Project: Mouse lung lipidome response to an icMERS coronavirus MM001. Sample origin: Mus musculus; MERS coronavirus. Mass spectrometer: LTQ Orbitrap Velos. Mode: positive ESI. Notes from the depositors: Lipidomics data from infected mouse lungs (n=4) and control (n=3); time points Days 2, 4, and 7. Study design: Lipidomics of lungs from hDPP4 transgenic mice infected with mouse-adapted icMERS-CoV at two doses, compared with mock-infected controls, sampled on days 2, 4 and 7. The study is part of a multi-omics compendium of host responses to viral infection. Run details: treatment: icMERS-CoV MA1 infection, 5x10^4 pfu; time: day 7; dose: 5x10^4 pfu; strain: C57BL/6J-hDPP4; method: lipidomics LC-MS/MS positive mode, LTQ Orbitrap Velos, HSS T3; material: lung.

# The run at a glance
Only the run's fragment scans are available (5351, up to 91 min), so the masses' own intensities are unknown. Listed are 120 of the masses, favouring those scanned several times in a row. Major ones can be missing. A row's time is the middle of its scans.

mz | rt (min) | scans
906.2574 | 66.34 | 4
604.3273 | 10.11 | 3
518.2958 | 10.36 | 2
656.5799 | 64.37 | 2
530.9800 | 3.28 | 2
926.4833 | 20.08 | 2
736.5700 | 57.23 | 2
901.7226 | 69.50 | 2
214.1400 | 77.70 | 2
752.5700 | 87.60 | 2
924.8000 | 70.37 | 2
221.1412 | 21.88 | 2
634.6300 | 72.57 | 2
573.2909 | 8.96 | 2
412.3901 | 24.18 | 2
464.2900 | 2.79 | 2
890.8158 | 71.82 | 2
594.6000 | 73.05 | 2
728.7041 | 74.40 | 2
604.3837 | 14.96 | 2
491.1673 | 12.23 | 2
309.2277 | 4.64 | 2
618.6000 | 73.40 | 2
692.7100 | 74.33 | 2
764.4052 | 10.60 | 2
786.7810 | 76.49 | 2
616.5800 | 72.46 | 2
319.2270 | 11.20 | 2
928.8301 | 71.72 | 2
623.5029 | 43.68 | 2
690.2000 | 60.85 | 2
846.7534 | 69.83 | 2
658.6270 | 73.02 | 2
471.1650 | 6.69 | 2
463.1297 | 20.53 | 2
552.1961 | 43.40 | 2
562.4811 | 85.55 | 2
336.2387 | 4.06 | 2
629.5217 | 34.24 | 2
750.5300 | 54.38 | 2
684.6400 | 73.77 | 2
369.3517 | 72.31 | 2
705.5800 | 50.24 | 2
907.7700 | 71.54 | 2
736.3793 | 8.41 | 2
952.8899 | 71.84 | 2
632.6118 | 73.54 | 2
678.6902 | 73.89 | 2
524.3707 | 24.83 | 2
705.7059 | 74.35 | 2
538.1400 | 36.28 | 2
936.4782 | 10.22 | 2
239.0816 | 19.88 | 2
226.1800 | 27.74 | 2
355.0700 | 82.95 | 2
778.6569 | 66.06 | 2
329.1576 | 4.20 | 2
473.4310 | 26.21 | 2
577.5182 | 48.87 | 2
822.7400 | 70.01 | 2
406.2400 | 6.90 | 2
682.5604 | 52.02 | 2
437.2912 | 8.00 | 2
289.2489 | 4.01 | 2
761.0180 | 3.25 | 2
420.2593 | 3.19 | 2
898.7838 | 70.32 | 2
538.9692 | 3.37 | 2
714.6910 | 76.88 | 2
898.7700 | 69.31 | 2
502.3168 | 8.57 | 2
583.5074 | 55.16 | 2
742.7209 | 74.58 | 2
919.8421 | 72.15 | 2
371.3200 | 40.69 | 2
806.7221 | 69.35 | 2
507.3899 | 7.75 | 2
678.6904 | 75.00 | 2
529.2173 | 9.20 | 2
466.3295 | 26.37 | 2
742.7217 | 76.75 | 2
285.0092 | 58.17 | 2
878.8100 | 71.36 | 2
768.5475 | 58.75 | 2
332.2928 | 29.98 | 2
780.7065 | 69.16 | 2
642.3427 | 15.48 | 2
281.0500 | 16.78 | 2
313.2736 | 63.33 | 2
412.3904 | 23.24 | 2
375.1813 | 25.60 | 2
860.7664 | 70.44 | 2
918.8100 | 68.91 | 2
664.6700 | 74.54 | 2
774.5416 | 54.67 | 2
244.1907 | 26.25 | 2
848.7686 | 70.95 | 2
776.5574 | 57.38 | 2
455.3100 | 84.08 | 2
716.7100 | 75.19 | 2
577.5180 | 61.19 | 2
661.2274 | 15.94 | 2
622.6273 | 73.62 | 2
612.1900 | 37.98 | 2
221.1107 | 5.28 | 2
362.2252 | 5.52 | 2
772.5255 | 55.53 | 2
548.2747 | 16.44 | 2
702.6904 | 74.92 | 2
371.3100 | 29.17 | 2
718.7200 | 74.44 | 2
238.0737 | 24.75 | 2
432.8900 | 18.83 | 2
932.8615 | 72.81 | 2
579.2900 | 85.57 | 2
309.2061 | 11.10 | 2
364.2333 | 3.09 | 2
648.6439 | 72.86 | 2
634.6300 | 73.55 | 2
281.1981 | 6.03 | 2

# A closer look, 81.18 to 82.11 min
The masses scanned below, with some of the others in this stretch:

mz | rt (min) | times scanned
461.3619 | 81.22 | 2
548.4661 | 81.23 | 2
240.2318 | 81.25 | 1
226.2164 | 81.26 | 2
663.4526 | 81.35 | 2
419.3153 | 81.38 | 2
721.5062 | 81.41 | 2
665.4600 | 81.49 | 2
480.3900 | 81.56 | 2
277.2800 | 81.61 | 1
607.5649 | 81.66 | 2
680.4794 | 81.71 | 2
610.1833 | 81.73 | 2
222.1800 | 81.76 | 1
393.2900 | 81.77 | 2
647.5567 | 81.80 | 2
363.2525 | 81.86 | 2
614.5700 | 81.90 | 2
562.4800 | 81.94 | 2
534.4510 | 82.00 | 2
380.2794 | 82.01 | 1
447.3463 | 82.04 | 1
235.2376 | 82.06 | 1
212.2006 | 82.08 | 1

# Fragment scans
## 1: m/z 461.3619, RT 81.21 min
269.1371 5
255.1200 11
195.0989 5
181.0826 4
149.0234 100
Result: Tentative composition C29H49O4+. The call may need more than this one scan. (p = 0.63)

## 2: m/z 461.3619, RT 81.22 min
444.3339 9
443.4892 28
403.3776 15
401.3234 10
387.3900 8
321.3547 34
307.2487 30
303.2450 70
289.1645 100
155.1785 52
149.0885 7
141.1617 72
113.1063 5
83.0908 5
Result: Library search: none. No confident formula. Small ions: 155.1785 C11H23+, 113.1063 C6H13N2+.

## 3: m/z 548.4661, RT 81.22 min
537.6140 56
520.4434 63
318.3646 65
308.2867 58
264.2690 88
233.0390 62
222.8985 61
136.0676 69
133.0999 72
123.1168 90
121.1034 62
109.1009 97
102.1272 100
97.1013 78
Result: Tentative composition C34H62NO4+.

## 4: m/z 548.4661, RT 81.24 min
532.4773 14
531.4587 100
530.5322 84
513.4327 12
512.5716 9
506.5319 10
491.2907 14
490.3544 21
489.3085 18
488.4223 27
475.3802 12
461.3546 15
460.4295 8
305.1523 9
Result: Tentative composition C34H62NO4+.

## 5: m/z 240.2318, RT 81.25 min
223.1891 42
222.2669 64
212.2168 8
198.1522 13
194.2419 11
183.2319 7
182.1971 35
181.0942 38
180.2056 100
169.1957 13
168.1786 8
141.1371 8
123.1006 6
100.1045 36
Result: Tentative composition C15H30NO+. Some main peaks are unassigned, so the spectrum may be mixed.

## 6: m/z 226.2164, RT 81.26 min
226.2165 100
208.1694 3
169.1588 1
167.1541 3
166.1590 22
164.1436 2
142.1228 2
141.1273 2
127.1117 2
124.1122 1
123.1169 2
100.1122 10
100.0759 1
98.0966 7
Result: Likely formula C14H27NO ([M+H]+, ion C14H28NO+). (p = 0.86)

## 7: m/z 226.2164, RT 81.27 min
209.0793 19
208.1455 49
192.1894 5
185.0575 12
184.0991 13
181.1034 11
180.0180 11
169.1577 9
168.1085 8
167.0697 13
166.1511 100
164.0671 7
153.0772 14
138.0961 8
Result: Composition C14H28NO+; not identified further. This scan alone may not settle the call. Some main peaks are unassigned, so the spectrum may be mixed.

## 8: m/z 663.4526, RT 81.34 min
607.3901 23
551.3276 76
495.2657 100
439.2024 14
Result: Likely Tris(2,4-di-tert-butylphenyl)phosphate, CC(C)(C)c1ccc(OP(=O)(Oc2ccc(C(C)(C)C)cc2C(C)(C)C)Oc2ccc(C(C)(C)C)cc2C(C)(C)C)c(C(C)(C)C)c1 (C42H63O4P, [M+H]+). (p = 0.80). Likely class: Organic phosphoric acids and derivatives.
Candidates for C42H63O4P [M+H]+, with the chance of each:
0.80 Tris(2,4-di-tert-butylphenyl)phosphate, CC(C)(C)c1ccc(OP(=O)(Oc2ccc(C(C)(C)C)cc2C(C)(C)C)Oc2ccc(C(C)(C)C)cc2C(C)(C)C)c(C(C)(C)C)c1
0.04 tris(3,5-ditert-butylphenyl) phosphate, CC(C)(C)c1cc(OP(=O)(Oc2cc(C(C)(C)C)cc(C(C)(C)C)c2)Oc2cc(C(C)(C)C)cc(C(C)(C)C)c2)cc(C(C)(C)C)c1
0.16 not listed

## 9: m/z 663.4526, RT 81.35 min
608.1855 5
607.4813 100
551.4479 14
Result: Composition C42H64O4P+; not identified further. This scan alone may not settle the call. Some main peaks are unassigned, so the spectrum may be mixed.

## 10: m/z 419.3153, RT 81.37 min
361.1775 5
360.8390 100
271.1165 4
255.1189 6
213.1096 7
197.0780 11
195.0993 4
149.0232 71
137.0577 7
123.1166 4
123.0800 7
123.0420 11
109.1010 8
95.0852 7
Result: Likely formula C26H42O4 ([M+H]+, ion C26H43O4+).

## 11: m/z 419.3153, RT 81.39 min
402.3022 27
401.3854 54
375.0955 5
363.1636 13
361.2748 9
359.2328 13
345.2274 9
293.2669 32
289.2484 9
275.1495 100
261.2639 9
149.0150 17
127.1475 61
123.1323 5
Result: Tentative composition C26H43O4+. This scan alone may not settle the call. Some main peaks are unassigned, so the spectrum may be mixed.

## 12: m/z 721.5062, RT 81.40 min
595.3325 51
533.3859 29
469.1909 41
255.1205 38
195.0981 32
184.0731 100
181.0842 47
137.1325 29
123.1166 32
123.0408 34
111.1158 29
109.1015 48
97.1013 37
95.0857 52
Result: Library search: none. No confident formula. Small ions: 137.1325 C10H17+, 123.1166 C9H15+, 109.1015 C8H13+, 97.1013 C7H13+, 95.0857 C7H11+.

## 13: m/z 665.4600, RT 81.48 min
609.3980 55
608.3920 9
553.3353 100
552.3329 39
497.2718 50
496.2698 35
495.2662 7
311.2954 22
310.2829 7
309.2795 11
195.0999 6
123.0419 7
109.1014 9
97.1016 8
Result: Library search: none. No confident formula. Mass differences fit C4H8 to 609.3980. Small ions: 109.1014 C8H13+, 97.1016 C7H13+.

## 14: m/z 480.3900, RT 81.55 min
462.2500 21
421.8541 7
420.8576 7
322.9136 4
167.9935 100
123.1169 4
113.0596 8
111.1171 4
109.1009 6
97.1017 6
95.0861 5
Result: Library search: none. No confident formula. Small ions: 109.1009 C8H13+, 97.1017 C7H13+.

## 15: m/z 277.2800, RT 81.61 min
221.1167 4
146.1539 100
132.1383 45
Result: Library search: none. No confident formula.

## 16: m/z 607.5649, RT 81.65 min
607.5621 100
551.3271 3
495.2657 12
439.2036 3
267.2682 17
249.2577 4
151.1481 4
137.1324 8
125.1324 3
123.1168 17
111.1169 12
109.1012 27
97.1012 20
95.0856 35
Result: Composition C39H75O4+; not identified further. (p = 1.00) Likely class: Glycerolipids.

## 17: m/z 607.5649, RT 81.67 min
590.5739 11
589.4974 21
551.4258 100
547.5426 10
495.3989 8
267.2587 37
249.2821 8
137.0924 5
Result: Composition C39H75O4+; not identified further. This scan alone may not settle the call.

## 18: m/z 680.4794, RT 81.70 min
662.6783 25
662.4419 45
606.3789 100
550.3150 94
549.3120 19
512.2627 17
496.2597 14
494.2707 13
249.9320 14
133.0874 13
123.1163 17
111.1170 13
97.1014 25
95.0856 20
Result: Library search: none. No confident formula. Small ions: 123.1163 C9H15+, 111.1170 C8H15+, 97.1014 C7H13+, 95.0856 C7H11+.

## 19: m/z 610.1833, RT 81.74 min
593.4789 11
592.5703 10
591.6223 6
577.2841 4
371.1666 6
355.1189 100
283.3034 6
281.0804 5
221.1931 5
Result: Likely siloxane background ion. This scan alone may not settle the call. (p = 0.93)

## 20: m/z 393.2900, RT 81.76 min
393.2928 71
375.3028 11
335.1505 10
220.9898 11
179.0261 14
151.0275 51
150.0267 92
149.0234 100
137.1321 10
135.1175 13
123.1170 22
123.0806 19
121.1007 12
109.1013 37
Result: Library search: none. No confident formula. Small ions: 137.1321 C10H17+, 135.1175 C10H15+, 123.1170 C9H15+, 121.1007 C9H13+, 109.1013 C8H13+.

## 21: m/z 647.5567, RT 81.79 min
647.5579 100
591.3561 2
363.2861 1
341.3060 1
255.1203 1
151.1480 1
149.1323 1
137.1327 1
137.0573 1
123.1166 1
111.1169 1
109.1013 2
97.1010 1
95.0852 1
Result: Tentative composition C39H76NaO5+.

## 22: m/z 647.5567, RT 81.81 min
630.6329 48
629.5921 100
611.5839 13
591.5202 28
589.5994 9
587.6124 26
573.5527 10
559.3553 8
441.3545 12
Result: Composition C39H76NaO5+; not identified further. This scan alone may not settle the call.

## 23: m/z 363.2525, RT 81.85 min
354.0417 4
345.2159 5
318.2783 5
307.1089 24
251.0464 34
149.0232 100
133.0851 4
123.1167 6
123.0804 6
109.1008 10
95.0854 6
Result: [M+H]+ of C22H34O4; a weak lead is Diheptyl phthalate, CCCCCCCOC(=O)c1ccccc1C(=O)OCCCCCCC or something close to it. (p = 0.51)

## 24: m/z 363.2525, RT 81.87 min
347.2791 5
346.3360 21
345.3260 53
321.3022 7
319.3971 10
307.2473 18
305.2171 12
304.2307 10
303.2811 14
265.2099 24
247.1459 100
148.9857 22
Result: Tentative composition C22H35O4+. Some main peaks are unassigned, so the spectrum may be mixed.

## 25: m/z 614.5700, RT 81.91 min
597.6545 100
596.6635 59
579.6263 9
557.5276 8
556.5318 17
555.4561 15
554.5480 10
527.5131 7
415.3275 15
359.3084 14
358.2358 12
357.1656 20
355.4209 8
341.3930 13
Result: Tentative composition C37H76NO5+.

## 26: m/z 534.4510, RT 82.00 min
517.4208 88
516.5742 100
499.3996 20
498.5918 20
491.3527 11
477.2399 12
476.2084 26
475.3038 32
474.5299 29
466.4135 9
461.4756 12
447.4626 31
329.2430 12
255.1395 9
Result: Tentative composition C33H60NO4+.

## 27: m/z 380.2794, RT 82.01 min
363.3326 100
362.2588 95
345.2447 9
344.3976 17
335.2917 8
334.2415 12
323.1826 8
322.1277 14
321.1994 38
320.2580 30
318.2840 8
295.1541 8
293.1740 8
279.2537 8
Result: Tentative composition C22H38NO4+. Some main peaks are unassigned, so the spectrum may be mixed.

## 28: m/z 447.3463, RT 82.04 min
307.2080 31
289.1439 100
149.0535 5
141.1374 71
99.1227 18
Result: Tentative composition C28H47O4+. This scan alone may not settle the call. Some main peaks are unassigned, so the spectrum may be mixed.

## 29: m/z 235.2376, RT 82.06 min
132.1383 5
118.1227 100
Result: Composition C12H31N2O2+; not identified further. (p = 0.97)

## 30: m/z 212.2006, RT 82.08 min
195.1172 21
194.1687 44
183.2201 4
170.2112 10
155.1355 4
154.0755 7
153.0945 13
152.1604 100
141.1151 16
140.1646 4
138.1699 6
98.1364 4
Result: Tentative composition C13H26NO+. Some main peaks are unassigned, so the spectrum may be mixed.

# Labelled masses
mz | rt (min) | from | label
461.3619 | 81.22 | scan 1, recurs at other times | tentatively C29H49O4+ (perhaps background, or a peak's tail)
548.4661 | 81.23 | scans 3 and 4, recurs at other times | tentatively C34H62NO4+ (perhaps background, or a peak's tail)
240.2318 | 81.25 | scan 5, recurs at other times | tentatively C15H30NO+ (the spectrum may be mixed) (perhaps background, or a peak's tail)
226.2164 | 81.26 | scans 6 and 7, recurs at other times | probably C14H27NO [M+H]+ (perhaps background, or a peak's tail)
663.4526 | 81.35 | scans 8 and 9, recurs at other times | likely Tris(2,4-di-tert-butylphenyl)phosphate, C42H63O4P [M+H]+, usually a lab contaminant (perhaps background, or a peak's tail)
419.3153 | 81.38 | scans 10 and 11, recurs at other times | probably C26H42O4 [M+H]+ (perhaps background, or a peak's tail)
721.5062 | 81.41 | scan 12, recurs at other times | unknown (perhaps background, or a peak's tail)
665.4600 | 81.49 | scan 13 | unknown
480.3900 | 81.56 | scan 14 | unknown
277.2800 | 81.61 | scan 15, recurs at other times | unknown (perhaps background, or a peak's tail)
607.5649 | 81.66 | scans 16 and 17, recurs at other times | C39H75O4+ (perhaps background, or a peak's tail)
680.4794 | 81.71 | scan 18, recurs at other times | unknown (perhaps background, or a peak's tail)
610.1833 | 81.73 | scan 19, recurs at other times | probably a siloxane background ion (perhaps background, or a peak's tail)
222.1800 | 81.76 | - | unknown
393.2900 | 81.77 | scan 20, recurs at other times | unknown (perhaps background, or a peak's tail)
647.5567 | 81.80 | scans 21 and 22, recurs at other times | tentatively C39H76NaO5+ (perhaps background, or a peak's tail)
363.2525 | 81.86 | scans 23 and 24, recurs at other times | tentatively Diheptyl phthalate or an isomer, C22H34O4 [M+H]+, usually a lab contaminant (perhaps background, or a peak's tail)
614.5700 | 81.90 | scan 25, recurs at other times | tentatively C37H76NO5+ (perhaps background, or a peak's tail)
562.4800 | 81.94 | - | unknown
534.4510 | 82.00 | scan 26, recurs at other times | tentatively C33H60NO4+ (perhaps background, or a peak's tail)
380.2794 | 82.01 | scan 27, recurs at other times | tentatively C22H38NO4+ (the spectrum may be mixed) (perhaps background, or a peak's tail)
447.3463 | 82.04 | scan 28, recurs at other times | tentatively C28H47O4+ (the spectrum may be mixed) (perhaps background, or a peak's tail)
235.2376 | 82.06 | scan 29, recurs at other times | C12H31N2O2+ (perhaps background, or a peak's tail)
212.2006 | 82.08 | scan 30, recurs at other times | tentatively C13H26NO+ (the spectrum may be mixed) (perhaps background, or a peak's tail)